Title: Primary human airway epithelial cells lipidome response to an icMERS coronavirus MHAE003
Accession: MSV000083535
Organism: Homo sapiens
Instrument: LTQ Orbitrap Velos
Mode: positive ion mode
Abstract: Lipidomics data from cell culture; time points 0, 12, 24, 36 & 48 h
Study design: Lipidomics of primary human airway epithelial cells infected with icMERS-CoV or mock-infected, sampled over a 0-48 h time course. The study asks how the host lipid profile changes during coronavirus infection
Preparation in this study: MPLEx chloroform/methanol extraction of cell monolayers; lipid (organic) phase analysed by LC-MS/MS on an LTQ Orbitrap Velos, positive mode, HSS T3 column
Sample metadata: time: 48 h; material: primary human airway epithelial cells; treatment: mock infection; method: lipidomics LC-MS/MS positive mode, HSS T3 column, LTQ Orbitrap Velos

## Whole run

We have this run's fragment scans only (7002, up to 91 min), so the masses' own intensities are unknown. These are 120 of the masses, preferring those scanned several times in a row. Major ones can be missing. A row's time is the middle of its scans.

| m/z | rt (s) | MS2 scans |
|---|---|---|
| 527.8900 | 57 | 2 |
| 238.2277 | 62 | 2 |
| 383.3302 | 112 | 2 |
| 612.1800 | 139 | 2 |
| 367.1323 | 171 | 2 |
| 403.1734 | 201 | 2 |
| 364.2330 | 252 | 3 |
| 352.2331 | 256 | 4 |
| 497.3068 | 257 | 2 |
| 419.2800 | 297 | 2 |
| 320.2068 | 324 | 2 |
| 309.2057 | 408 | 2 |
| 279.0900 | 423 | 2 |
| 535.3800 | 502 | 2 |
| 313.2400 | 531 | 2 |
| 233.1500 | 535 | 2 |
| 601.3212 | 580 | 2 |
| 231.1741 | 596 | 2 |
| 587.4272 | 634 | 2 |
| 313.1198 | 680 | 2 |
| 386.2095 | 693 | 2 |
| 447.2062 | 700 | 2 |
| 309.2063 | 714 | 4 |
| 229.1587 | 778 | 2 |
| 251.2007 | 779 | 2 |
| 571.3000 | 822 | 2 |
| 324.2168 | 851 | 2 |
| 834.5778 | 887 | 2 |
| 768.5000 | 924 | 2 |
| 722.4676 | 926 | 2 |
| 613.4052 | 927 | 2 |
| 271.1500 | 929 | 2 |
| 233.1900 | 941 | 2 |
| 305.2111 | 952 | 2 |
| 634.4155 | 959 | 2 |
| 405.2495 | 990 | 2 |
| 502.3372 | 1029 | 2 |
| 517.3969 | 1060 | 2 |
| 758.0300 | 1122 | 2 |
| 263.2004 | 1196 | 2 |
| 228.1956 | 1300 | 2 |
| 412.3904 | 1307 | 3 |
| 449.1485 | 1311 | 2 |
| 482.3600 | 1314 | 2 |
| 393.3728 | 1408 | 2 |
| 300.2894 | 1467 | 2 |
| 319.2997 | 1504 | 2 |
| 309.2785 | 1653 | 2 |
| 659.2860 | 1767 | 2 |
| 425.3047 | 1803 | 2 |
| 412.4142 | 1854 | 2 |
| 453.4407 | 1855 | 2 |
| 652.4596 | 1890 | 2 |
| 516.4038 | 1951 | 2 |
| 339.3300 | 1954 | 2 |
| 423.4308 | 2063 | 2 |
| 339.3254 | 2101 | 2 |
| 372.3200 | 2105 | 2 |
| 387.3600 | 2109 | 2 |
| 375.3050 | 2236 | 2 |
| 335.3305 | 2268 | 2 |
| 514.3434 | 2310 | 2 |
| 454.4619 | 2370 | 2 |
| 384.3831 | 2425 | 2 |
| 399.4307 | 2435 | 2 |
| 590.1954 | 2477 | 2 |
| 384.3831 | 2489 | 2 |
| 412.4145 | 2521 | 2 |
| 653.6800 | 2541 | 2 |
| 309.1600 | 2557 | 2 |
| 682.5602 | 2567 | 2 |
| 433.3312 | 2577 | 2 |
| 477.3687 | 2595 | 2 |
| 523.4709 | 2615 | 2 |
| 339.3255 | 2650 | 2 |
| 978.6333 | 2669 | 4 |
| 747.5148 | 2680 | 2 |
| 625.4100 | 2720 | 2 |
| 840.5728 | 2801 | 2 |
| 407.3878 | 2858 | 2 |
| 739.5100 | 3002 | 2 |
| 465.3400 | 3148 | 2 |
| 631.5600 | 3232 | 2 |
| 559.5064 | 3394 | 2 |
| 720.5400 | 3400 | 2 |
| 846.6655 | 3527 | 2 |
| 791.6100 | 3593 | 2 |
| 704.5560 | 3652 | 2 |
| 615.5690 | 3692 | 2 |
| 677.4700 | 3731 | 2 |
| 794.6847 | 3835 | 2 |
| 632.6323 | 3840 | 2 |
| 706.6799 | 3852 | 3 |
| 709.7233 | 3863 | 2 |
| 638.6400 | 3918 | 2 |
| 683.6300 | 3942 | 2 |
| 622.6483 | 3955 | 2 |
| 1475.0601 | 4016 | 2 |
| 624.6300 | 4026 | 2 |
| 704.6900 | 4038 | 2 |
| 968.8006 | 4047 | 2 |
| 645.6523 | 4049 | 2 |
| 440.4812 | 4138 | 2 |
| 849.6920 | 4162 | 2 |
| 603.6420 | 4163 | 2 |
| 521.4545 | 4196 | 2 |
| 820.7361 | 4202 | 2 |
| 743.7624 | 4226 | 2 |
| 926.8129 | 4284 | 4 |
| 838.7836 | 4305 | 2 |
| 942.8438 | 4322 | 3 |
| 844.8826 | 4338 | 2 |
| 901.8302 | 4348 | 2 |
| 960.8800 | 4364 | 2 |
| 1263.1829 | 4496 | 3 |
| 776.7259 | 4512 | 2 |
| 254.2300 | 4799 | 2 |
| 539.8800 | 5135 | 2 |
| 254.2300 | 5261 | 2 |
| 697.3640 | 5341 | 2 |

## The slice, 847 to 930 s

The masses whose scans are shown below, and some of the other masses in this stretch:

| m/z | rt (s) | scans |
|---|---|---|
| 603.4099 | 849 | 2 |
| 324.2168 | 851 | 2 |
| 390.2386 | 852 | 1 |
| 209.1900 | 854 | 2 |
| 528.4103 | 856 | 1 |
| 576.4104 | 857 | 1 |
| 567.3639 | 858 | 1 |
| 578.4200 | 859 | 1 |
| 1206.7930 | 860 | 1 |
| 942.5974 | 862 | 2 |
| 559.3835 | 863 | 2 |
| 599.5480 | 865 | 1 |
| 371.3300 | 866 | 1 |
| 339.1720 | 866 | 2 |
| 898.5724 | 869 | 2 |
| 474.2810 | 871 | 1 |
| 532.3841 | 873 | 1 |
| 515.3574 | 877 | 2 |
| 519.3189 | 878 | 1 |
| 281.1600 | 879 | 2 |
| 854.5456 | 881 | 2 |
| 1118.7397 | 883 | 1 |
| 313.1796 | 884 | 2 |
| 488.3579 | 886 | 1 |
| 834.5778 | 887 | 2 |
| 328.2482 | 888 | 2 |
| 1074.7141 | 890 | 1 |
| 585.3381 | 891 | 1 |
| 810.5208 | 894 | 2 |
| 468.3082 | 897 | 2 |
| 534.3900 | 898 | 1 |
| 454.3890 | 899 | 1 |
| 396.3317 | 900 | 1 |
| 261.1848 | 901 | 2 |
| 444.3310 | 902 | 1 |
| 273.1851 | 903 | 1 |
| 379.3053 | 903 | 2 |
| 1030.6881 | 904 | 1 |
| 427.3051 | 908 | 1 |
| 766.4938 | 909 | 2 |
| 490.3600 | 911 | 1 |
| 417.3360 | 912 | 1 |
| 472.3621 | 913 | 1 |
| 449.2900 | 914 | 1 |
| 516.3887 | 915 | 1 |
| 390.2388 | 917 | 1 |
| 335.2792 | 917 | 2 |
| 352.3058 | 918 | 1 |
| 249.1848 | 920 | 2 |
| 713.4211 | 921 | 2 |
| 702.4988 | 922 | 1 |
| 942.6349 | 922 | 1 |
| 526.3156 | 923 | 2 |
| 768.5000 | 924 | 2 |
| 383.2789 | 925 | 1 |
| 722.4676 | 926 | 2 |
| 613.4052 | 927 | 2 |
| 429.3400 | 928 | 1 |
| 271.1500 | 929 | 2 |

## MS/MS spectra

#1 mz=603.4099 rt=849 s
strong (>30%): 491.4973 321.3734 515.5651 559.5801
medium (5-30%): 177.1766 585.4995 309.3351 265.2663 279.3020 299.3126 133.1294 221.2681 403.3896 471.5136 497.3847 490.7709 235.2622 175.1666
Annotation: The ion is C32H59O10+. A better scan would help confirm this. Some main peaks are unassigned, so the spectrum may be mixed.

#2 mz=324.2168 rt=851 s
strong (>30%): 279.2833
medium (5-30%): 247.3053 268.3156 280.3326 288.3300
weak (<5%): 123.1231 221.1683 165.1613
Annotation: Tentative composition C18H30NO4+. Some main peaks are unassigned, so the spectrum may be mixed.

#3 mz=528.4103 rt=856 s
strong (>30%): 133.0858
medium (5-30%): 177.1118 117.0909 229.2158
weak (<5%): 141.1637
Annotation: [M+NH4]+ of C26H54O9; a weak lead is CCCCCCCCCCOCCOCCOCCOCCOCCOCCOCCOCCO or something close to it. Class: Organooxygen compounds.
Peaks: 117.0909 C6H13O2+; 133.0858 C6H13O3+; 141.1637 C10H21+; 177.1118 C8H17O4+; 229.2158 C14H29O2+

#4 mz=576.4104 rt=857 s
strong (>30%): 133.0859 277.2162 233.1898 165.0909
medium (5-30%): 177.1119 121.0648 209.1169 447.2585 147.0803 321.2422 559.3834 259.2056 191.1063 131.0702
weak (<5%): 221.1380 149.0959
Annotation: [M+NH4]+ of C30H54O9; best candidate, uncertain: Anapoe-X-114, CC(C)(C)CC(C)(C)c1ccc(OCCOCCOCCOCCOCCOCCOCCOCCO)cc1. Class: Benzene and substituted derivatives.
Candidates for C30H54O9 [M+NH4]+, with the chance of each: Anapoe-X-114, CC(C)(C)CC(C)(C)c1ccc(OCCOCCOCCOCCOCCOCCOCCOCCO)cc1 (0.61); none of these (0.39)
Peaks: 121.0648 C8H9O+; 131.0702 C6H11O3+; 133.0859 C6H13O3+; 147.0803 C10H11O+; 149.0959 C10H13O+; 165.0909 C10H13O2+; 177.1119 C8H17O4+; 191.1063 C12H15O2+; 209.1169 C12H17O3+; 221.1380 C10H21O5+; 233.1898 C16H25O+; 259.2056 C18H27O+; 277.2162 C18H29O2+; 447.2585 C22H39O9+; 559.3834 C30H55O9+

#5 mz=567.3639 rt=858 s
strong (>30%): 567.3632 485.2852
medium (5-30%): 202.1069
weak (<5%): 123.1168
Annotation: C30H51N2O8+; most likely C30H50N2O8 as [M+H]+. No structure assigned.
Peaks: 123.1168 C9H15+; 202.1069 C9H16NO4+; 485.2852 C24H41N2O8+; 567.3632 precursor

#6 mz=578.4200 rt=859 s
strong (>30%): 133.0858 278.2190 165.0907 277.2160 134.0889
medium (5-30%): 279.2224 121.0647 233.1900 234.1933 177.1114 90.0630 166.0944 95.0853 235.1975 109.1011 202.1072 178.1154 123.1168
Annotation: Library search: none. Formula: undetermined. Small ions: 123.1168 C9H15+, 109.1011 C8H13+, 95.0853 C7H11+.

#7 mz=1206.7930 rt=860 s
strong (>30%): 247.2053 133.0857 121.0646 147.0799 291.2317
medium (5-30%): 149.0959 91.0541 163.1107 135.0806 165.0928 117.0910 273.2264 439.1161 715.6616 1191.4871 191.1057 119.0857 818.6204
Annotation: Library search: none. Formula: undetermined. Small ions: 119.0857 C9H11+, 91.0541 C7H7+. Possible markers: 91.0541 (benzyl or tropylium).

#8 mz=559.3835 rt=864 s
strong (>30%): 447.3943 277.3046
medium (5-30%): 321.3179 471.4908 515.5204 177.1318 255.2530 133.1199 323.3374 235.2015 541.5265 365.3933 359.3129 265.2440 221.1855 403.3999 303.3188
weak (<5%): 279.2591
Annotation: The ion is C30H55O9+. A better scan would help confirm this. Some main peaks are unassigned, so the spectrum may be mixed.

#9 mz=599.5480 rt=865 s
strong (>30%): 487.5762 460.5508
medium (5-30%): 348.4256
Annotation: The ion is C35H67N8+. A better scan would help confirm this. Some main peaks are unassigned, so the spectrum may be mixed.

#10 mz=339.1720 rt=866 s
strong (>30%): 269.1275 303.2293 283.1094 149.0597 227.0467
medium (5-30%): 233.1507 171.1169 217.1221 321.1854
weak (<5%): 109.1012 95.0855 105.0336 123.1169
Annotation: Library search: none. Formula: undetermined. Losses from the precursor: C4H8 to 283.1094. Small ions: 171.1169 C13H15+.

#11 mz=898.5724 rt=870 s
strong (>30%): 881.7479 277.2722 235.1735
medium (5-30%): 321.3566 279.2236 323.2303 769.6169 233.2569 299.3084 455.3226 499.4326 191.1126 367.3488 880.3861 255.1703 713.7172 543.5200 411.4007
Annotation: The ion is C44H84NO17+. A better scan would help confirm this. Some main peaks are unassigned, so the spectrum may be mixed.

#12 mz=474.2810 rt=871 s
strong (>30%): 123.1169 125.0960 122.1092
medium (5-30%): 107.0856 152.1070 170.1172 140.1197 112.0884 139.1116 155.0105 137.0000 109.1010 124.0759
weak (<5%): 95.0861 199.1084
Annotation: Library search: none. Tentative formulas, best first: C25H41NNaO6+, score 0.09. Small ions: 124.0759 C7H10NO+, 123.1169 C9H15+, 109.1010 C8H13+, 107.0856 C8H11+.

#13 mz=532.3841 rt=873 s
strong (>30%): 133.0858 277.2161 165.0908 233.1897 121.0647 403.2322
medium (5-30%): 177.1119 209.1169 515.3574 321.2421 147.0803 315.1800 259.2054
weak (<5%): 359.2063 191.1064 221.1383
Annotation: [M+NH4]+ of C28H50O8, probably CC(C)(C)CC(C)(C)c1ccc(OCCOCCOCCOCCOCCOCCOCCO)cc1. Class: Benzene and substituted derivatives.
Candidates for C28H50O8 [M+NH4]+, with the chance of each: CC(C)(C)CC(C)(C)c1ccc(OCCOCCOCCOCCOCCOCCOCCO)cc1 (0.74); none of these (0.26)
Peaks: 121.0647 C8H9O+; 147.0803 C10H11O+; 165.0908 C10H13O2+; 191.1064 C12H15O2+; 209.1169 C12H17O3+; 233.1897 C16H25O+ (piece *CCOc1ccc(C(C)(C)CC(C)(C)C)cc1); 259.2054 C18H27O+; 277.2161 C18H29O2+ (piece *CCOCCOc1ccc(C(C)(C)CC(C)(C)C)cc1); 315.1800 C16H27O6+; 359.2063 C18H31O7+; 403.2322 C20H35O8+ (piece *c1ccc(OCCOCCOCCOCCOCCOCCOCCO)cc1); 515.3574 C28H51O8+

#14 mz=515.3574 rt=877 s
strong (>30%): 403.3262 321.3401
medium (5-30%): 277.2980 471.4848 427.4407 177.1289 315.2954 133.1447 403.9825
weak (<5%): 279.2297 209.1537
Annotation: Elutes with scan 13, and together they fit one molecule, C28H50O8, as [M+NH4]+ there and [M+H]+ here. The ion is then C28H51O8+.

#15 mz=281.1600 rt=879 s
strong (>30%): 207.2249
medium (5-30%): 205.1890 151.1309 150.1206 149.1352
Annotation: Tentative composition C13H21N4O3+. Some main peaks are unassigned, so the spectrum may be mixed.

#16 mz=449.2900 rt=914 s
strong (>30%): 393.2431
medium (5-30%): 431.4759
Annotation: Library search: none. Tentative formulas, best first: C26H41O6+, score 0.25.

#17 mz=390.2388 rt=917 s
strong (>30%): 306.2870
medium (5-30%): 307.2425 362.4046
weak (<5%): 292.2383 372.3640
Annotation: Tentative composition C21H32N3O4+. A better scan would help confirm this. Some main peaks are unassigned, so the spectrum may be mixed.

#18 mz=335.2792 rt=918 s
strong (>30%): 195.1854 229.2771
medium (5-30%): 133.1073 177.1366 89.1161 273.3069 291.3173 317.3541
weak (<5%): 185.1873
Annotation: The ion is C18H39O5+. A better scan would help confirm this. Some main peaks are unassigned, so the spectrum may be mixed.

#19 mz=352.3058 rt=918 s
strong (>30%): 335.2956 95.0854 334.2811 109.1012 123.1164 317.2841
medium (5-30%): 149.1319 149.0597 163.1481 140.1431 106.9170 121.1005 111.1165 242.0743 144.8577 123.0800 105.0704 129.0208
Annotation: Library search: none. Formula: undetermined. Small ions: 149.1319 C11H17+, 140.1431 C9H18N+, 123.1164 C9H15+, 121.1005 C9H13+, 111.1165 C8H15+, 109.1012 C8H13+, 105.0704 C8H9+, 95.0854 C7H11+.

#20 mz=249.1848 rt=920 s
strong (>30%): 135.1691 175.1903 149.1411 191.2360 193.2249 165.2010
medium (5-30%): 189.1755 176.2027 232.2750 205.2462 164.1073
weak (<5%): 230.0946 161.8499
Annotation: The ion is C16H25O2+. A better scan would help confirm this. Some main peaks are unassigned, so the spectrum may be mixed.

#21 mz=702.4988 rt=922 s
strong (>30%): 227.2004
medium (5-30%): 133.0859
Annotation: Likely CCCCCCCCCCCC(=O)OCCOCCOCCOCCOCCOCCOCCOCCOCCOCCOCCO or a close isomer (C34H68O13, [M+NH4]+). Class: Fatty Acyls.
Peaks: 133.0859 C6H13O3+; 227.2004 C14H27O2+

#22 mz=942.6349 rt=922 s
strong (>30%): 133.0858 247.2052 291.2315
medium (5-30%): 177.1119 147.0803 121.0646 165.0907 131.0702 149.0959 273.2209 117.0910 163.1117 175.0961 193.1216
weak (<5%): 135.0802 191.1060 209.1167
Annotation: [M+NH4]+ of C47H88O17; a weak lead is CCCCCCCCCc1ccc(OCCOCCOCCOCCOCCOCCOCCOCCOCCOCCOCCOCCOCCOCCOCCOCCO)cc1 or something close to it.
Candidates for C47H88O17 [M+NH4]+, with the chance of each: CCCCCCCCCc1ccc(OCCOCCOCCOCCOCCOCCOCCOCCOCCOCCOCCOCCOCCOCCOCCOCCO)cc1 (0.19); CCCCCC(C)(CC)c1ccc(OCCOCCOCCOCCOCCOCCOCCOCCOCCOCCOCCOCCOCCOCCOCCOCCO)cc1 (0.05); CCCCCCC(C)(C)c1ccc(OCCOCCOCCOCCOCCOCCOCCOCCOCCOCCOCCOCCOCCOCCOCCOCCO)cc1 (0.04); CCCC(C)(CC(C)C)c1ccc(OCCOCCOCCOCCOCCOCCOCCOCCOCCOCCOCCOCCOCCOCCOCCOCCO)cc1 (0.03); none of these (0.69)
Peaks: 117.0910 C6H13O2+; 121.0646 C8H9O+; 131.0702 C6H11O3+; 133.0858 C6H13O3+; 135.0802 C9H11O+; 147.0803 C10H11O+; 149.0959 C10H13O+; 163.1117 C11H15O+; 165.0907 C10H13O2+; 175.0961 C8H15O4+; 177.1119 C8H17O4+; 191.1060 C12H15O2+; 193.1216 C12H17O2+; 209.1167 C12H17O3+; 247.2052 C17H27O+; 273.2209 C19H29O+; 291.2315 C19H31O2+

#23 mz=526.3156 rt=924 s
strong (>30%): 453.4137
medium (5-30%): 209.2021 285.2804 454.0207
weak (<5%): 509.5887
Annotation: The ion is C31H44NO6+. A better scan would help confirm this. Some main peaks are unassigned, so the spectrum may be mixed.

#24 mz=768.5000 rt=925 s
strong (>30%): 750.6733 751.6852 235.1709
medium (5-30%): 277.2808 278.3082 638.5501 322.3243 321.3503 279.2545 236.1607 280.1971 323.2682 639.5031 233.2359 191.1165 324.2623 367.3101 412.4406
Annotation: Tentative composition C38H72NO14+. The selected precursor is its M+2 isotope peak.

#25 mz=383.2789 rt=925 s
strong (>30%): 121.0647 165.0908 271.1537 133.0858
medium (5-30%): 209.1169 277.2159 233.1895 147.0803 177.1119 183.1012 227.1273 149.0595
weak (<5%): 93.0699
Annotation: [M+H]+ of C22H38O5, probably Triton X-45(n=4), CC(C)(C)CC(C)(C)c1ccc(OCCOCCOCCOCCO)cc1. Class: Benzene and substituted derivatives.
Candidates for C22H38O5 [M+H]+, with the chance of each: Triton X-45(n=4), CC(C)(C)CC(C)(C)c1ccc(OCCOCCOCCOCCO)cc1 (0.75); none of these (0.25)
Peaks: 93.0699 C7H9+; 121.0647 C8H9O+; 147.0803 C10H11O+; 149.0595 C9H9O2+; 165.0908 C10H13O2+; 183.1012 C10H15O3+; 209.1169 C12H17O3+; 227.1273 C12H19O4+; 233.1895 C16H25O+ (piece *CCOc1ccc(C(C)(C)CC(C)(C)C)cc1); 271.1537 C14H23O5+ (piece *c1ccc(OCCOCCOCCOCCO)cc1); 277.2159 C18H29O2+ (piece *CCOCCOc1ccc(C(C)(C)CC(C)(C)C)cc1)

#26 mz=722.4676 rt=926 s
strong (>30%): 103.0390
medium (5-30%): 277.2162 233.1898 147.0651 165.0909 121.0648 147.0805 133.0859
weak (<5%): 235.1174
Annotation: [M+NH4]+ of C36H64O13; best candidate, uncertain: CC(C)(C)CC(C)(C)c1ccc(OCCOCCOCCOCCOCCOCCOCCOCCOCCOCCOCC(=O)O)cc1.
Candidates for C36H64O13 [M+NH4]+, with the chance of each: CC(C)(C)CC(C)(C)c1ccc(OCCOCCOCCOCCOCCOCCOCCOCCOCCOCCOCC(=O)O)cc1 (0.54); CCCCCCCCc1ccc(OCCOCCOCCOCCOCCOCCOCCOCCOCCOCCOCC(=O)O)cc1 (0.14); none of these (0.32)
Peaks: 103.0390 C4H7O3+; 121.0648 C8H9O+; 133.0859 C6H13O3+; 147.0651 C6H11O4+; 147.0805 C10H11O+; 165.0909 C10H13O2+; 233.1898 C16H25O+; 235.1174 C10H19O6+; 277.2162 C18H29O2+

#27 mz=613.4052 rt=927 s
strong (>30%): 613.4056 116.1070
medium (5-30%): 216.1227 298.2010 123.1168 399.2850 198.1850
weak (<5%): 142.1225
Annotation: C32H57N2O9+; most likely C32H56N2O9 as [M+H]+. No structure assigned.
Peaks: 116.1070 C6H14NO+; 123.1168 C9H15+; 142.1225 C8H16NO+; 198.1850 C12H24NO+; 216.1227 C10H18NO4+; 298.2010 C16H28NO4+; 399.2850 C21H39N2O5+; 613.4056 precursor

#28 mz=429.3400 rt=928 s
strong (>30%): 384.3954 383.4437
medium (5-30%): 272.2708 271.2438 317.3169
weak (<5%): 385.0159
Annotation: Tentative composition C24H46NO5+. The selected precursor is its M+1 isotope peak.

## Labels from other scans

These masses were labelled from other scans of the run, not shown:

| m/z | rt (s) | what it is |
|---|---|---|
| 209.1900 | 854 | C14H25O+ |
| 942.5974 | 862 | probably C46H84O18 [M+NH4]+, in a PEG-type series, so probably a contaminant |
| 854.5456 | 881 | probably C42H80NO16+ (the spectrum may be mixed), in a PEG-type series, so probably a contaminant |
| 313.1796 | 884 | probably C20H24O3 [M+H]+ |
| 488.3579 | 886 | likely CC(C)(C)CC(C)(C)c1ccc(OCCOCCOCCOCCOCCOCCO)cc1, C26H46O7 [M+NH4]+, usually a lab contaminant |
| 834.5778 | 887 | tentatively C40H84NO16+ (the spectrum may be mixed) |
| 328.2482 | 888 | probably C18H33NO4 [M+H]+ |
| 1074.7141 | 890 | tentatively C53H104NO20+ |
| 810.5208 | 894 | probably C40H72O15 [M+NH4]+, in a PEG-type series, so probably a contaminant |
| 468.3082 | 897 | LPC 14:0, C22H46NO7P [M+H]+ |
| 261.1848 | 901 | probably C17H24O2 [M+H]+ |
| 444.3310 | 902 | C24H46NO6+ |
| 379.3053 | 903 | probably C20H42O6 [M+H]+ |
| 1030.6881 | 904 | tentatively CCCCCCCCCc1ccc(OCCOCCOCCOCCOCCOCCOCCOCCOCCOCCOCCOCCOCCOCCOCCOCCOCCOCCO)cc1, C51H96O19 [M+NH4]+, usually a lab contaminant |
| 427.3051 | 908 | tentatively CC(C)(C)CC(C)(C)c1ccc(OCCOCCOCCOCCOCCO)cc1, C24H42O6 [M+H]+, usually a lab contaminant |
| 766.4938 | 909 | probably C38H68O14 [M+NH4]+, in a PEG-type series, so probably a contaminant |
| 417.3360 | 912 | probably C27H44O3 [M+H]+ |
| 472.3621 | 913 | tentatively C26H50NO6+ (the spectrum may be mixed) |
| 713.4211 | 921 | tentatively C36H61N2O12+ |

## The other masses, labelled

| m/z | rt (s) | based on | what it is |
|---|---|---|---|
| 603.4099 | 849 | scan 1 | probably C32H59O10+ (the spectrum may be mixed), in a PEG-type series, so probably a contaminant |
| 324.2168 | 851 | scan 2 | tentatively C18H30NO4+ (the spectrum may be mixed) |
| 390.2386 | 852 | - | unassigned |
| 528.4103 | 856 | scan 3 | tentatively CCCCCCCCCCOCCOCCOCCOCCOCCOCCOCCOCCO or an isomer, C26H54O9 [M+NH4]+, usually a lab contaminant |
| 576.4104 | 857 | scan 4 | tentatively Anapoe-X-114, C30H54O9 [M+NH4]+, usually a lab contaminant |
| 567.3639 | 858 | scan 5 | probably C30H50N2O8 [M+H]+ |
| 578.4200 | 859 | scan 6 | unassigned |
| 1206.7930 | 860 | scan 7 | unassigned |
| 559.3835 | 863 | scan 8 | probably C30H55O9+ (the spectrum may be mixed), in a PEG-type series, so probably a contaminant |
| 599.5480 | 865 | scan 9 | probably C35H67N8+ (the spectrum may be mixed) |
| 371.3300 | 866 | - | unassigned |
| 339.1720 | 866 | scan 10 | unassigned |
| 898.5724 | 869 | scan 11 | probably C44H84NO17+ (the spectrum may be mixed), in a PEG-type series, so probably a contaminant |
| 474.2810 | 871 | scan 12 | unassigned |
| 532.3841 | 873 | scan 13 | likely CC(C)(C)CC(C)(C)c1ccc(OCCOCCOCCOCCOCCOCCOCCO)cc1, C28H50O8 [M+NH4]+, usually a lab contaminant |
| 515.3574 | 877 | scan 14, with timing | probably [M+H]+ of the molecule that gives 532.3841 (C28H50O8), usually a lab contaminant |
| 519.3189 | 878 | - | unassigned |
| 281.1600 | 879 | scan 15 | tentatively C13H21N4O3+ (the spectrum may be mixed) |
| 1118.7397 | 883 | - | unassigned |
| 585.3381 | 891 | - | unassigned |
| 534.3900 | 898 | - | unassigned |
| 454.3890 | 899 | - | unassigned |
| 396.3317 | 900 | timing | probably [M+NH4]+ of the molecule that gives 379.3053 (C20H42O6) |
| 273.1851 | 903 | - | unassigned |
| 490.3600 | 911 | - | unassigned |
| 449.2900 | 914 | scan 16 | unassigned |
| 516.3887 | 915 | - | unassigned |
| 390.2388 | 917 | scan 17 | tentatively C21H32N3O4+ (the spectrum may be mixed) |
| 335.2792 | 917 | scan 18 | probably C18H39O5+ (the spectrum may be mixed) |
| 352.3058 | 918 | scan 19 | unassigned |
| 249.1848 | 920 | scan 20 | probably C16H25O2+ (the spectrum may be mixed) |
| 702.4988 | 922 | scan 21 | likely CCCCCCCCCCCC(=O)OCCOCCOCCOCCOCCOCCOCCOCCOCCOCCOCCO or an isomer, C34H68O13 [M+NH4]+, usually a lab contaminant |
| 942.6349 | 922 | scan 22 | tentatively CCCCCCCCCc1ccc(OCCOCCOCCOCCOCCOCCOCCOCCOCCOCCOCCOCCOCCOCCOCCOCCO)cc1 or an isomer, C47H88O17 [M+NH4]+, usually a lab contaminant |
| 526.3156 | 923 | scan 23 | probably C31H44NO6+ (the spectrum may be mixed) |
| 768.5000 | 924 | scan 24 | perhaps an isotope peak of C38H72NO14+ |
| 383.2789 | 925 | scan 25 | likely Triton X-45(n=4), C22H38O5 [M+H]+, usually a lab contaminant |
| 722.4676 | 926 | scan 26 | tentatively CC(C)(C)CC(C)(C)c1ccc(OCCOCCOCCOCCOCCOCCOCCOCCOCCOCCOCC(=O)O)cc1, C36H64O13 [M+NH4]+, usually a lab contaminant |
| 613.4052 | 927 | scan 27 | probably C32H56N2O9 [M+H]+ |
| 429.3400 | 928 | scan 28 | perhaps an isotope peak of C24H46NO5+ |
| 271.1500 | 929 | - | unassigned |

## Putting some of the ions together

- At 873 s, 2 masses probably come from one molecule, likely CC(C)(C)CC(C)(C)c1ccc(OCCOCCOCCOCCOCCOCCOCCO)cc1 (C28H50O8), usually a lab contaminant: 532.3841 [M+NH4]+ and 515.3574 [M+H]+.
- At 903 s, 2 masses probably come from one molecule, C20H42O6: 379.3053 [M+H]+ and 396.3317 [M+NH4]+.